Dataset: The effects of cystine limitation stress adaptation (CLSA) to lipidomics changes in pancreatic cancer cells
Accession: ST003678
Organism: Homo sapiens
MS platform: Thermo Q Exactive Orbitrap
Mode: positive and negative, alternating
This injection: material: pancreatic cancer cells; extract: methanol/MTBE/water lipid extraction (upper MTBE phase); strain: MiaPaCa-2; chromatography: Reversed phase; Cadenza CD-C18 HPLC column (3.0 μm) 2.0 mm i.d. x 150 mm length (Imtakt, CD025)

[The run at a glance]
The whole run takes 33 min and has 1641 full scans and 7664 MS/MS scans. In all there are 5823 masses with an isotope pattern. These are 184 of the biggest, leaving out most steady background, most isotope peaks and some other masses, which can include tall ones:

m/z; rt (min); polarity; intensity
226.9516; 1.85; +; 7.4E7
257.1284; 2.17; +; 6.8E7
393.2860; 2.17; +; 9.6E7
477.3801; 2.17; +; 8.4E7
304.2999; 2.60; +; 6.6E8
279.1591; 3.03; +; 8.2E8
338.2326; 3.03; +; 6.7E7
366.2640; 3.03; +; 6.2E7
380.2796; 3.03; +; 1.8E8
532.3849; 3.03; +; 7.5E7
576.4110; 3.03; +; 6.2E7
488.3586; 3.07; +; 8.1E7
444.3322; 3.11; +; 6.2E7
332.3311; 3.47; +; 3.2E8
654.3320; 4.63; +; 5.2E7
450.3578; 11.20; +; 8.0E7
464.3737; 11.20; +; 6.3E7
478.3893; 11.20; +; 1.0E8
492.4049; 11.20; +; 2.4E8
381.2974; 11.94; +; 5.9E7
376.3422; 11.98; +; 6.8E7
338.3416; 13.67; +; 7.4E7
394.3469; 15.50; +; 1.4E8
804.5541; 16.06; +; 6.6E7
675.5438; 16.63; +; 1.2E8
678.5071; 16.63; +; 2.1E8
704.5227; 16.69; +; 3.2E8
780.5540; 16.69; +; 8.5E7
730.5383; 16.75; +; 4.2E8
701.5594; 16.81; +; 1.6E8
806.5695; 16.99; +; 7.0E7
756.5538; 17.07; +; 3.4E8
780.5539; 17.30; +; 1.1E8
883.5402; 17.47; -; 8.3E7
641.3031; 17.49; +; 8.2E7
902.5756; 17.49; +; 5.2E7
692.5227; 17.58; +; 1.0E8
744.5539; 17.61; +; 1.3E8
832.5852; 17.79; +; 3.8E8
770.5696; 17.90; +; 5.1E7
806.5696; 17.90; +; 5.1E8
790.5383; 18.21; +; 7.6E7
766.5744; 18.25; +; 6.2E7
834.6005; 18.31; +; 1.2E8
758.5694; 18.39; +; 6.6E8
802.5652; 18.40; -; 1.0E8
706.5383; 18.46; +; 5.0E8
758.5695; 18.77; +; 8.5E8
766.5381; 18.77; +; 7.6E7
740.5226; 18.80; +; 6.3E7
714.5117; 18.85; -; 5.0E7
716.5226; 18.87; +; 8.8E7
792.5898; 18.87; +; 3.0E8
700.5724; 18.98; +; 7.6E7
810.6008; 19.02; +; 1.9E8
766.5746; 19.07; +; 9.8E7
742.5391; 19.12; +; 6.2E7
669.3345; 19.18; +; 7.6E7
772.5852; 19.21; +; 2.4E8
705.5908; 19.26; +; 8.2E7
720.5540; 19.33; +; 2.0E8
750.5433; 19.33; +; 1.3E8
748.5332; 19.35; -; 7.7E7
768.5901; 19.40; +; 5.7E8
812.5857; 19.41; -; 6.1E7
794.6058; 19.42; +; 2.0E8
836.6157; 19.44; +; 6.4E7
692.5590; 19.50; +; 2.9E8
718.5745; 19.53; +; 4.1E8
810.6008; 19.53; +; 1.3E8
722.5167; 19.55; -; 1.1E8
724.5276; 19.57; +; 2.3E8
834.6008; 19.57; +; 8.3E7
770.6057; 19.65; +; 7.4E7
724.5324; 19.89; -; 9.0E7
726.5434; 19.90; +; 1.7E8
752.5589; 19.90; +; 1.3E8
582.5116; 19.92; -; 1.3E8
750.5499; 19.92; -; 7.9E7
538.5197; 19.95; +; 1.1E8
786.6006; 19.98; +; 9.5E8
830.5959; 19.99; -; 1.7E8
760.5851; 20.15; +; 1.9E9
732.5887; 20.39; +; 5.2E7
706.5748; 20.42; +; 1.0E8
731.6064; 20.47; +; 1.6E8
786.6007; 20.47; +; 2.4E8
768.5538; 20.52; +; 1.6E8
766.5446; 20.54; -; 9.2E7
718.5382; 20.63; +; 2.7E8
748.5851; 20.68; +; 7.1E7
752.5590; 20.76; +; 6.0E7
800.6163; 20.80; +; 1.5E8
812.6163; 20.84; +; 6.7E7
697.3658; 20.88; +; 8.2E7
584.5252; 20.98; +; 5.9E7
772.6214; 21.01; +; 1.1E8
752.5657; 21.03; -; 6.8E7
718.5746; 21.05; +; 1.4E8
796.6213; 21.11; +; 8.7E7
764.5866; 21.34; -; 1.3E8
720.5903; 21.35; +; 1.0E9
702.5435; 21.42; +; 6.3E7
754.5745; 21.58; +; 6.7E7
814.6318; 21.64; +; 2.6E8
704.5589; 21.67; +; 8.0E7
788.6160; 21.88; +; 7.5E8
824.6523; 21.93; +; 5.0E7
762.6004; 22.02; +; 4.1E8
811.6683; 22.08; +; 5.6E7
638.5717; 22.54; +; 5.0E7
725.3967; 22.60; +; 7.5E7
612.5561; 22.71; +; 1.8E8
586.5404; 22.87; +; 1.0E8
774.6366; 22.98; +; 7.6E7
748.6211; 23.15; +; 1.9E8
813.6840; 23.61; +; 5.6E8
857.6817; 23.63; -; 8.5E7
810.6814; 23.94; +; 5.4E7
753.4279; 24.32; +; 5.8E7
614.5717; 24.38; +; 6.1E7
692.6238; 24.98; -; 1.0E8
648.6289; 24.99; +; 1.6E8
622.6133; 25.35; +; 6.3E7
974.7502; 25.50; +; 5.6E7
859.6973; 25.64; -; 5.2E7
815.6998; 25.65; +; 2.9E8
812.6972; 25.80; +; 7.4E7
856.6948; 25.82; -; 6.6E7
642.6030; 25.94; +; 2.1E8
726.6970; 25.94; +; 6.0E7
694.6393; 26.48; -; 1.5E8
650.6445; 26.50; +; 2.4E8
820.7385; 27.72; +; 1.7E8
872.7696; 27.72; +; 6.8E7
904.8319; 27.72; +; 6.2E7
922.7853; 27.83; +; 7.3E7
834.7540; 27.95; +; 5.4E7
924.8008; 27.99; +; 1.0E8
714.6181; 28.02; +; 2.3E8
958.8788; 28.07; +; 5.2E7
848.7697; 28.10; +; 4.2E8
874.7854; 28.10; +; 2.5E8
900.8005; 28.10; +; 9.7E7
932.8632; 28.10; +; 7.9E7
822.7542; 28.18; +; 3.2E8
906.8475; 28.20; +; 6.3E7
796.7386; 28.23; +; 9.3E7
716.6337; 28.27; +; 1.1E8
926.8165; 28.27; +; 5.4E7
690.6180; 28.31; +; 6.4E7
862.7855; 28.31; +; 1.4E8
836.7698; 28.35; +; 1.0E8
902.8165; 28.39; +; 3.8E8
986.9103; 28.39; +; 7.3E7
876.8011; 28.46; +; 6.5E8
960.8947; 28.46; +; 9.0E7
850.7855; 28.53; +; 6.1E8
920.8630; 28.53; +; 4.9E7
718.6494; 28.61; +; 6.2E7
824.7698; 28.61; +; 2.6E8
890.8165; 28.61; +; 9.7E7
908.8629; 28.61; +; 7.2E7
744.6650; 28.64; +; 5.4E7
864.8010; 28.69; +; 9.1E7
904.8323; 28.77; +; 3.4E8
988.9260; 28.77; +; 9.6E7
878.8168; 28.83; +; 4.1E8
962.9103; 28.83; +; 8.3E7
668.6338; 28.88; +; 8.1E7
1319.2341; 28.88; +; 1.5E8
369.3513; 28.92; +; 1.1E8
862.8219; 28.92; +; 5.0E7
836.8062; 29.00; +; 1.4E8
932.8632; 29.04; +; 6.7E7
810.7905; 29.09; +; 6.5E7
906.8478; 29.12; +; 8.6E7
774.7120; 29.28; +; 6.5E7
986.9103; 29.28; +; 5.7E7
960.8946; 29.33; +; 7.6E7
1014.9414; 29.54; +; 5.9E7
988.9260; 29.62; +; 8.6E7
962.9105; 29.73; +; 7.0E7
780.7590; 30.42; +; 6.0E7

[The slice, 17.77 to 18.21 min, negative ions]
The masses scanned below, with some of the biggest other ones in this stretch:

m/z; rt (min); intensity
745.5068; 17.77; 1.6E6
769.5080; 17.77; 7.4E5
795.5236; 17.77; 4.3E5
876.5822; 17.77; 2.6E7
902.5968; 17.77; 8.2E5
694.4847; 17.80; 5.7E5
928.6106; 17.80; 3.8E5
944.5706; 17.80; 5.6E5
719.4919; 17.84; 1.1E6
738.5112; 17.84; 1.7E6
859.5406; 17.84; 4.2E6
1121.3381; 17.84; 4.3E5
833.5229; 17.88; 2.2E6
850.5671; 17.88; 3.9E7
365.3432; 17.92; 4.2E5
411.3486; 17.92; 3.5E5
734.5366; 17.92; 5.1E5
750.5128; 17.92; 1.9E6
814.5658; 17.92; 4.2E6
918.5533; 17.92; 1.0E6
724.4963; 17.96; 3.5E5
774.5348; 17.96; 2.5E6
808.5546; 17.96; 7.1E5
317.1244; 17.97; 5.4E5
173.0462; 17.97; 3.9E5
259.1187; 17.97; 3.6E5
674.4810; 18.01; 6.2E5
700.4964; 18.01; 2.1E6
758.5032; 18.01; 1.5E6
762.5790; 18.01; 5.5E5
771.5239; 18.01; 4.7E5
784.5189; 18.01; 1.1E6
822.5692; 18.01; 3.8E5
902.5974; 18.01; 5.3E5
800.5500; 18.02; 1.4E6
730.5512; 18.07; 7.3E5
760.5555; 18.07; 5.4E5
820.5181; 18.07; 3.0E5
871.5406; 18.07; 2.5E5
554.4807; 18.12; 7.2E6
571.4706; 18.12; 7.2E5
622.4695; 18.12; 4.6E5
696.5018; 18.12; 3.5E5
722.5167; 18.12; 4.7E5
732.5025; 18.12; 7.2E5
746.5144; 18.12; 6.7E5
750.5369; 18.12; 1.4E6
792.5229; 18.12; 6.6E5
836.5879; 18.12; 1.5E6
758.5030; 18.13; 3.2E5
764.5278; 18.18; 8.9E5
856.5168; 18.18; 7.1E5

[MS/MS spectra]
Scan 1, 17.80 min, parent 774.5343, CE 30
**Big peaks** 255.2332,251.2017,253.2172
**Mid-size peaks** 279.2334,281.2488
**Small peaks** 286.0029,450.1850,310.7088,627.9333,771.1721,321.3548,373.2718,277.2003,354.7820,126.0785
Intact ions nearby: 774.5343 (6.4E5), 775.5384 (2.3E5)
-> Tentatively the lipid PC 32:2 (C40H76NO8P, [M+HCOO]-). (p = 0.53).
Peak formulas, by exact mass: m/z 281.2488 C18H33O2- | m/z 279.2334 C18H31O2- | m/z 255.2332 C16H31O2- | m/z 253.2172 C16H29O2- | m/z 251.2017 C16H27O2-

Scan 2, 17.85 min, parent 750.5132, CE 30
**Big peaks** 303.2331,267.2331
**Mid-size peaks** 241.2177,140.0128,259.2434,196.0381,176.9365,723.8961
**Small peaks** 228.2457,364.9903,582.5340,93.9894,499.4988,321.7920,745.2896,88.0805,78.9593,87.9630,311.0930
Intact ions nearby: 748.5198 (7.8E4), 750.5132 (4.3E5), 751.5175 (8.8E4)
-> Appears at about the same time as scan 1, and together they fit one molecule, C40H76NO8P, as [M+HCOO]- there and [M+Na-2H]- here. Going by this scan only: Ion C42H73NO8P-, likely [M-H]- of C42H74NO8P; structure open. (p = 0.95). Class: Glycerophospholipids.
Peak formulas, by exact mass: m/z 311.0930 C18H15O5- | m/z 303.2331 C20H31O2- | m/z 267.2331 C17H31O2- | m/z 259.2434 C19H31- | m/z 241.2177 C15H29O2- | m/z 196.0381 C5H11NO5P- | m/z 140.0128 C2H7NO4P- | m/z 78.9593 O3P-

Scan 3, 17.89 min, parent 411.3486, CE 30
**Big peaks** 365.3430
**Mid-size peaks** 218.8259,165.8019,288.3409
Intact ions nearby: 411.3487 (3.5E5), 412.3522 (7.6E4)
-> Ion formula C25H47O4-; adduct and structure open. (p = 1.00).
Peak formulas, by exact mass: m/z 365.3430 C24H45O2- loss of CH2O2

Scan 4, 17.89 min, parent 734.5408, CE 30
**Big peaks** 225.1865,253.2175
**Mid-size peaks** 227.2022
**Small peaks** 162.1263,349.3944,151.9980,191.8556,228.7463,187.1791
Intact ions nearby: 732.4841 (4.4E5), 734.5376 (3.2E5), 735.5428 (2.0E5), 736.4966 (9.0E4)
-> Ranked ion formulas (unconfirmed): C39H76NO11-, score 0.54. Assuming C39H76NO11-: fragment formulas: 253.2175 C16H29O2-, 227.2022 C14H27O2-, 225.1865 C14H25O2-. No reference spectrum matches.

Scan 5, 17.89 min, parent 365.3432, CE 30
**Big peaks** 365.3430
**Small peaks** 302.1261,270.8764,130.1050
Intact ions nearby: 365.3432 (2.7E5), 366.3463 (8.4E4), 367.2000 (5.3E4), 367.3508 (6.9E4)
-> Appears at about the same time as scan 3, which has this ion among its fragments, so it may be a piece broken off in the ion source. Without that clue: Best ion formula, uncertain: C24H45O2-.

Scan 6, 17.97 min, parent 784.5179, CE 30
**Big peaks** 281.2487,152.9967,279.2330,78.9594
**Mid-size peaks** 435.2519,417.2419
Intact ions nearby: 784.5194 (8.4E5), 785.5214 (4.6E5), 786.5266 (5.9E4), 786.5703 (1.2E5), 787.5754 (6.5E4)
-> Ion formula C42H75NO10P-; adduct and structure open. (p = 1.00). Class: Glycerophospholipids.
Peak formulas, by exact mass: m/z 435.2519 C21H40O7P- | m/z 281.2487 C18H33O2- | m/z 279.2330 C18H31O2- | m/z 152.9967 C3H6O5P- | m/z 78.9594 O3P-

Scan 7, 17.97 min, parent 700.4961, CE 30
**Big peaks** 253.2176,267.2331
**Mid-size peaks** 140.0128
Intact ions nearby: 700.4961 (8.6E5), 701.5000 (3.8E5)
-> phosphatidylethanolamine; PE 16:1_17:1; C38H72NO8P; [M-H]-.
Peak formulas, by exact mass: m/z 267.2331 C17H31O2- | m/z 253.2176 C16H29O2- | m/z 140.0128 C2H7NO4P-

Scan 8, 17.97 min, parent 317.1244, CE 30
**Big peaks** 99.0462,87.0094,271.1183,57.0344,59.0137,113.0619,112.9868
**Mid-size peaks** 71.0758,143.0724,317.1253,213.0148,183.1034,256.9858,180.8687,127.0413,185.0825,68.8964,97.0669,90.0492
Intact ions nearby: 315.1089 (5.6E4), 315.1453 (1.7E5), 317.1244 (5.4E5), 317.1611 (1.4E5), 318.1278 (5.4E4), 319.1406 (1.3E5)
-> Ion formula C14H21O8-; adduct and structure open. A better scan would help confirm this. (p = 0.98).
Peak formulas, by exact mass: m/z 317.1253 precursor | m/z 271.1183 C13H19O6- loss of CH2O2 | m/z 185.0825 C9H13O4- | m/z 183.1034 C10H15O3- | m/z 143.0724 C7H11O3- | m/z 99.0462 C5H7O2- | m/z 97.0669 C6H9O- | m/z 87.0094 C3H3O3- | m/z 59.0137 C2H3O2- | m/z 57.0344 C3H5O-

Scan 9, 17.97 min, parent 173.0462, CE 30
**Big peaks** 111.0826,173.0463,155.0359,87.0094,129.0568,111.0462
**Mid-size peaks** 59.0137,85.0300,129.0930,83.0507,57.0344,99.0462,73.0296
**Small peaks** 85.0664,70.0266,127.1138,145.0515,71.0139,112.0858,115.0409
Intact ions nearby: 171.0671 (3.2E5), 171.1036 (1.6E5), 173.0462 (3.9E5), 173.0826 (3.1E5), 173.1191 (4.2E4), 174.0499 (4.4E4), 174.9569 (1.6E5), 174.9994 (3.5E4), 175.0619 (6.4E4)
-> Ion formula C7H9O5-; adduct and structure open. (p = 0.91).
Peak formulas, by exact mass: m/z 173.0463 precursor | m/z 155.0359 C7H7O4- loss of H2O | m/z 145.0515 C6H9O4- loss of CO | m/z 129.0568 C6H9O3- loss of CO2 | m/z 111.0462 C6H7O2- loss of CH2O3 | m/z 99.0462 C5H7O2- loss of C2H2O3 | m/z 87.0094 C3H3O3- loss of C4H6O2 | m/z 85.0664 C5H9O- loss of C2O4 | m/z 85.0300 C4H5O2- loss of C3H4O3 | m/z 83.0507 C5H7O- loss of C2H2O4 | m/z 73.0296 C3H5O2- | m/z 71.0139 C3H3O2- | m/z 59.0137 C2H3O2- | m/z 57.0344 C3H5O-

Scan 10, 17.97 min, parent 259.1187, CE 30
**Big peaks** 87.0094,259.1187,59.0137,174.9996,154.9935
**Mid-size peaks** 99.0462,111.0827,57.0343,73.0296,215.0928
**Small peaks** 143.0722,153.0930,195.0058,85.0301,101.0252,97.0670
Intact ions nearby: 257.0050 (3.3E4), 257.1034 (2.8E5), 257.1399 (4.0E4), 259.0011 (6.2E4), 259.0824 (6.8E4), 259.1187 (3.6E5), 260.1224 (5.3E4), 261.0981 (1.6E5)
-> Best ion formula, uncertain: C12H19O6-. (p = 0.82).
Peak formulas, by exact mass: m/z 259.1187 precursor | m/z 215.0928 C10H15O5- loss of C2H4O | m/z 99.0462 C5H7O2- | m/z 87.0094 C3H3O3- | m/z 73.0296 C3H5O2- | m/z 59.0137 C2H3O2- | m/z 57.0343 C3H5O-

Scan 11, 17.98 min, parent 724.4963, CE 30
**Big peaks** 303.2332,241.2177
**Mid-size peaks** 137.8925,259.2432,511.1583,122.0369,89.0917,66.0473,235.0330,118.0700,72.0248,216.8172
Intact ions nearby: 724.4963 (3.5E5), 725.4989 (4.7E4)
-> Ion C40H71NO8P-, likely [M-H]- of C40H72NO8P; structure open. (p = 0.96). Class: Glycerophospholipids.
Peak formulas, by exact mass: m/z 303.2332 C20H31O2- | m/z 259.2432 C19H31- | m/z 241.2177 C15H29O2-

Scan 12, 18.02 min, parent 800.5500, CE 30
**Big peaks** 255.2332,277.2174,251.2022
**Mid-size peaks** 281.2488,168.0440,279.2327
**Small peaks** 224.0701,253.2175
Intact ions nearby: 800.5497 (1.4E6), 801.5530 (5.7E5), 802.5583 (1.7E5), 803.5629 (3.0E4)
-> Ion C43H79NO10P-, likely [M+HCOO]- of C42H78NO8P; structure open. (p = 0.94). Class: Glycerophospholipids.
Peak formulas, by exact mass: m/z 281.2488 C18H33O2- | m/z 279.2327 C18H31O2- | m/z 277.2174 C18H29O2- | m/z 255.2332 C16H31O2- | m/z 251.2022 C16H27O2- | m/z 224.0701 C7H15NO5P- | m/z 168.0440 C4H11NO4P-

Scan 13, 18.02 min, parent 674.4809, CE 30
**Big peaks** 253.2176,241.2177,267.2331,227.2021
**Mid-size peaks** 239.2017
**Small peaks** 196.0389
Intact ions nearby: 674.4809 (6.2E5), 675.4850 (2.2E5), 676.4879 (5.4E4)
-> Ion C36H69NO8P-, likely [M-H]- of C36H70NO8P; structure open. (p = 0.97). Class: Glycerophospholipids.
Peak formulas, by exact mass: m/z 267.2331 C17H31O2- | m/z 253.2176 C16H29O2- | m/z 241.2177 C15H29O2- | m/z 239.2017 C15H27O2- | m/z 227.2021 C14H27O2- | m/z 196.0389 C5H11NO5P-

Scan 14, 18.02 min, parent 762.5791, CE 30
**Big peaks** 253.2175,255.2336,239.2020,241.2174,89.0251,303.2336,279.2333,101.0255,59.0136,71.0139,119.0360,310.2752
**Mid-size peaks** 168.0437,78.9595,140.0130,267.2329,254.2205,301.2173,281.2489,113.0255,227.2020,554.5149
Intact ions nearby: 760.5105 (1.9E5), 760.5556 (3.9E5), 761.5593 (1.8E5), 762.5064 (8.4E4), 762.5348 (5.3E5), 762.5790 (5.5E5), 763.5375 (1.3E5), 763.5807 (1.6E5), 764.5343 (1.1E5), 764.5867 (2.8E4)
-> Small ions: 89.0251 C3H5O3-, 71.0139 C3H3O2-, 59.0136 C2H3O2-. Commonly read as 89.0251 (lactate), though other structures fit. Formula: undetermined. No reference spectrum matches. The spectrum may be mixed.

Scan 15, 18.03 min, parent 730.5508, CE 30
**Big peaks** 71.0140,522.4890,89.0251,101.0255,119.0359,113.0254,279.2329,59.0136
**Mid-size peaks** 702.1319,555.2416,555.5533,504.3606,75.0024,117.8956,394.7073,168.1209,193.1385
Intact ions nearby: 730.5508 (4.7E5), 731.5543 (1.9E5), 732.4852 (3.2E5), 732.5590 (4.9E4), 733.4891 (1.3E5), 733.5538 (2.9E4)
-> Small ions: 89.0251 C3H5O3-, 71.0140 C3H3O2-, 59.0136 C2H3O2-. Commonly read as 89.0251 (lactate), though other structures fit. Formula: undetermined. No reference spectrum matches.

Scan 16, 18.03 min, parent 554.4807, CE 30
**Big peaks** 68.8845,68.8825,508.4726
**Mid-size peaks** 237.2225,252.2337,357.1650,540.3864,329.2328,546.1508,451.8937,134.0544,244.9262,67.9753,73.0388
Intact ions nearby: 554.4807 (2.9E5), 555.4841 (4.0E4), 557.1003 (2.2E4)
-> Ion formula C33H64NO5-; adduct and structure open. A better scan would help confirm this. Some main peaks are unassigned, so the spectrum may be mixed.

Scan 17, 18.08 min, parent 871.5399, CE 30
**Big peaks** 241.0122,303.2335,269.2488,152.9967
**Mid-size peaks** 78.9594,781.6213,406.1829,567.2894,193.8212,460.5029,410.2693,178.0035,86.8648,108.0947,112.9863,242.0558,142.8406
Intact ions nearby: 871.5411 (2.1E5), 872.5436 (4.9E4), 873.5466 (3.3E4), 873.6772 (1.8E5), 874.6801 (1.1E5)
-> Lipid PI 37:4 (C46H81O13P, [M-H]-); chains and positions are not fixed. (p = 0.95).
Peak formulas, by exact mass: m/z 410.2693 C23H38O6-• | m/z 406.1829 C18H30O10-• | m/z 303.2335 C20H31O2- | m/z 269.2488 C17H33O2- | m/z 241.0122 C6H10O8P- | m/z 152.9967 C3H6O5P- | m/z 78.9594 O3P-

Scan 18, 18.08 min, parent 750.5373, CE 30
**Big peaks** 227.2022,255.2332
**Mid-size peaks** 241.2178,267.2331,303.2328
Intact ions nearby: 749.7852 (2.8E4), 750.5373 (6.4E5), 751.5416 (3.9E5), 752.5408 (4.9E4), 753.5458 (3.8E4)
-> Ranked ion formulas (unconfirmed): C39H76NO12-, score 0.86. Assuming C39H76NO12-: assigned product ions: 303.2328 C20H31O2-, 267.2331 C17H31O2-, 255.2332 C16H31O2-, 241.2178 C15H29O2-, 227.2022 C14H27O2-. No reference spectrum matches.

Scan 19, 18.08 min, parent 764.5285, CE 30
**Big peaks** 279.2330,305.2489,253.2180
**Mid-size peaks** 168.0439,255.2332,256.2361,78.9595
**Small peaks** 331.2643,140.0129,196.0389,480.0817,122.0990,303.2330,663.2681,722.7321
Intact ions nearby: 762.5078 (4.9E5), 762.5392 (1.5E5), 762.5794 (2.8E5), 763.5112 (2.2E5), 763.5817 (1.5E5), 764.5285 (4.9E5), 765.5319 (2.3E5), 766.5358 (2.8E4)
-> Ion C43H75NO8P-, likely [M-H]- of C43H76NO8P; structure open. (p = 0.95). Class: Glycerophospholipids.
Peak formulas, by exact mass: m/z 331.2643 C22H35O2- | m/z 305.2489 C20H33O2- | m/z 279.2330 C18H31O2- | m/z 255.2332 C16H31O2- | m/z 253.2180 C16H29O2- | m/z 168.0439 C4H11NO4P- | m/z 140.0129 C2H7NO4P- | m/z 78.9595 O3P-

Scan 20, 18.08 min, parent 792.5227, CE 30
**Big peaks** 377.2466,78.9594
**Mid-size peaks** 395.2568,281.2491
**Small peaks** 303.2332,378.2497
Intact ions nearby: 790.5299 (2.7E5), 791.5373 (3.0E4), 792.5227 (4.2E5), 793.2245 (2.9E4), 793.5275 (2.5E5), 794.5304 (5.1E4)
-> Formula: undetermined. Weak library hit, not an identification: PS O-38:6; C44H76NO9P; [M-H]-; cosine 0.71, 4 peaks.

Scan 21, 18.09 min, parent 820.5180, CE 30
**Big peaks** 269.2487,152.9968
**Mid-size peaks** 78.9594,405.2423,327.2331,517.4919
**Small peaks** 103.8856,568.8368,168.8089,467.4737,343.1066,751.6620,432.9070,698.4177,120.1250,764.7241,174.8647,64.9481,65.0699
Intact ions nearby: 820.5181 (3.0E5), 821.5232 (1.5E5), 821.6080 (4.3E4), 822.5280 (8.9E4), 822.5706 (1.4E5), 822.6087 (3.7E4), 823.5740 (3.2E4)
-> Lipid PS 39:6 (C45H76NO10P, [M-H]-); chains and positions are not fixed. (p = 0.95).
Peak formulas, by exact mass: m/z 327.2331 C22H31O2- | m/z 269.2487 C17H33O2- | m/z 152.9968 C3H6O5P- | m/z 78.9594 O3P-

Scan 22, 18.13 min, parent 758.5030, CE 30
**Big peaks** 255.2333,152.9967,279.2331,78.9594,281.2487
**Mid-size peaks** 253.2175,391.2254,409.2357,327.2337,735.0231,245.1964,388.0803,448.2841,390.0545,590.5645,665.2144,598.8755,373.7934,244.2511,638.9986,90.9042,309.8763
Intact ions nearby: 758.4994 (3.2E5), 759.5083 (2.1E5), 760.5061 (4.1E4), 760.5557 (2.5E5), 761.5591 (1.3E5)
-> Ion formula C40H73NO10P-; adduct and structure open. (p = 0.99). Class: Glycerophospholipids.
Peak formulas, by exact mass: m/z 448.2841 C22H43NO6P- | m/z 409.2357 C19H38O7P- | m/z 391.2254 C19H36O6P- | m/z 388.0803 C15H19NO9P- | m/z 327.2337 C22H31O2- | m/z 281.2487 C18H33O2- | m/z 279.2331 C18H31O2- | m/z 255.2333 C16H31O2- | m/z 253.2175 C16H29O2- | m/z 152.9967 C3H6O5P- | m/z 78.9594 O3P-

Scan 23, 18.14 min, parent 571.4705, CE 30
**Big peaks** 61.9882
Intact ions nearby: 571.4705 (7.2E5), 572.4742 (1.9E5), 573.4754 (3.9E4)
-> Appears at about the same time as scan 16, and the two masses fit one molecule, C32H63NO3, as [M+HCOO]- there and [M+NO3]- here. Without that clue: Ranked ion formulas (unconfirmed): C32H63N2O6-, score 0.12. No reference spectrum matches.

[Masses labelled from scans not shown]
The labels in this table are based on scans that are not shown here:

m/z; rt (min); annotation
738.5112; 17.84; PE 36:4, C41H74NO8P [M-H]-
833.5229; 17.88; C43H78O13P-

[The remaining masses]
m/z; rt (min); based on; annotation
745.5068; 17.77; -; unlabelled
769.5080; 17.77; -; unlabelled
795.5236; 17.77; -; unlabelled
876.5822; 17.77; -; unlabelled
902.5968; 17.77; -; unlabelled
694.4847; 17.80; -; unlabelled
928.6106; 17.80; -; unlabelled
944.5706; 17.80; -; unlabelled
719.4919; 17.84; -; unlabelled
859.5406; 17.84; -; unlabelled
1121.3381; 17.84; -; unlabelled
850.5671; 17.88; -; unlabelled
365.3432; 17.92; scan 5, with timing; C24H45O2-, probably an in-source fragment of the molecule that gives 411.3486 (C25H47O4-)
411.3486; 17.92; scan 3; C25H47O4-
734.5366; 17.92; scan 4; unlabelled
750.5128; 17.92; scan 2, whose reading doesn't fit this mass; unlabelled
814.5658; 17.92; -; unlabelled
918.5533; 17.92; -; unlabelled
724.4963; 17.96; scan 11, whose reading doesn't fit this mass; unlabelled
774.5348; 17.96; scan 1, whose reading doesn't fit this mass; unlabelled
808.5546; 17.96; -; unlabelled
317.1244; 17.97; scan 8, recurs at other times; probably C14H21O8- (perhaps background, or a peak's tail)
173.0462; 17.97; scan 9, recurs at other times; C7H9O5- (perhaps background, or a peak's tail)
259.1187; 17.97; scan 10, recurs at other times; tentatively C12H19O6- (perhaps background, or a peak's tail)
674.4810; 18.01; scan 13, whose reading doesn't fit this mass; unlabelled
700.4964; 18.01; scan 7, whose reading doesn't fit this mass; unlabelled
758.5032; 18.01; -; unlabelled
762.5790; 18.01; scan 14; unlabelled
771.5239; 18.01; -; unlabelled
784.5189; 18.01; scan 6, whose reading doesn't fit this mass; unlabelled
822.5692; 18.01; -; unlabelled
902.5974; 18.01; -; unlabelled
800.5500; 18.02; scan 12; probably C42H78NO8P [M+HCOO]-
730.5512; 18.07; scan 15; unlabelled
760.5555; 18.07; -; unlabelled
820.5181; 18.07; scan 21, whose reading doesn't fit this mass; unlabelled
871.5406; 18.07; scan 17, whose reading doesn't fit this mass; unlabelled
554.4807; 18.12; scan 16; probably C33H64NO5- (the spectrum may be mixed), which with 571.4706 and 622.4695 fits [M+HCOO]- of C32H63NO3
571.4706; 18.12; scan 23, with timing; probably [M+NO3]- of the molecule that gives 554.4807 (C32H63NO3)
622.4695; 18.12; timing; probably [M+HCOO+HCOONa]- of the molecule that gives 554.4807 (C32H63NO3)
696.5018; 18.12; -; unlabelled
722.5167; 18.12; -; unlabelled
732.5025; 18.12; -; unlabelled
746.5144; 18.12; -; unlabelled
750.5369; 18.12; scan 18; unlabelled
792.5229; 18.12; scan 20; unlabelled
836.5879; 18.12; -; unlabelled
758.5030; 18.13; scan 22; C40H73NO10P-
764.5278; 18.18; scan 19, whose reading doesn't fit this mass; unlabelled
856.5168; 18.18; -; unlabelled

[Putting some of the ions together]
- At 18.12 min, 3 masses probably come from one molecule, C32H63NO3: 554.4807 [M+HCOO]-, 571.4706 [M+NO3]- and 622.4695 [M+HCOO+HCOONa]-.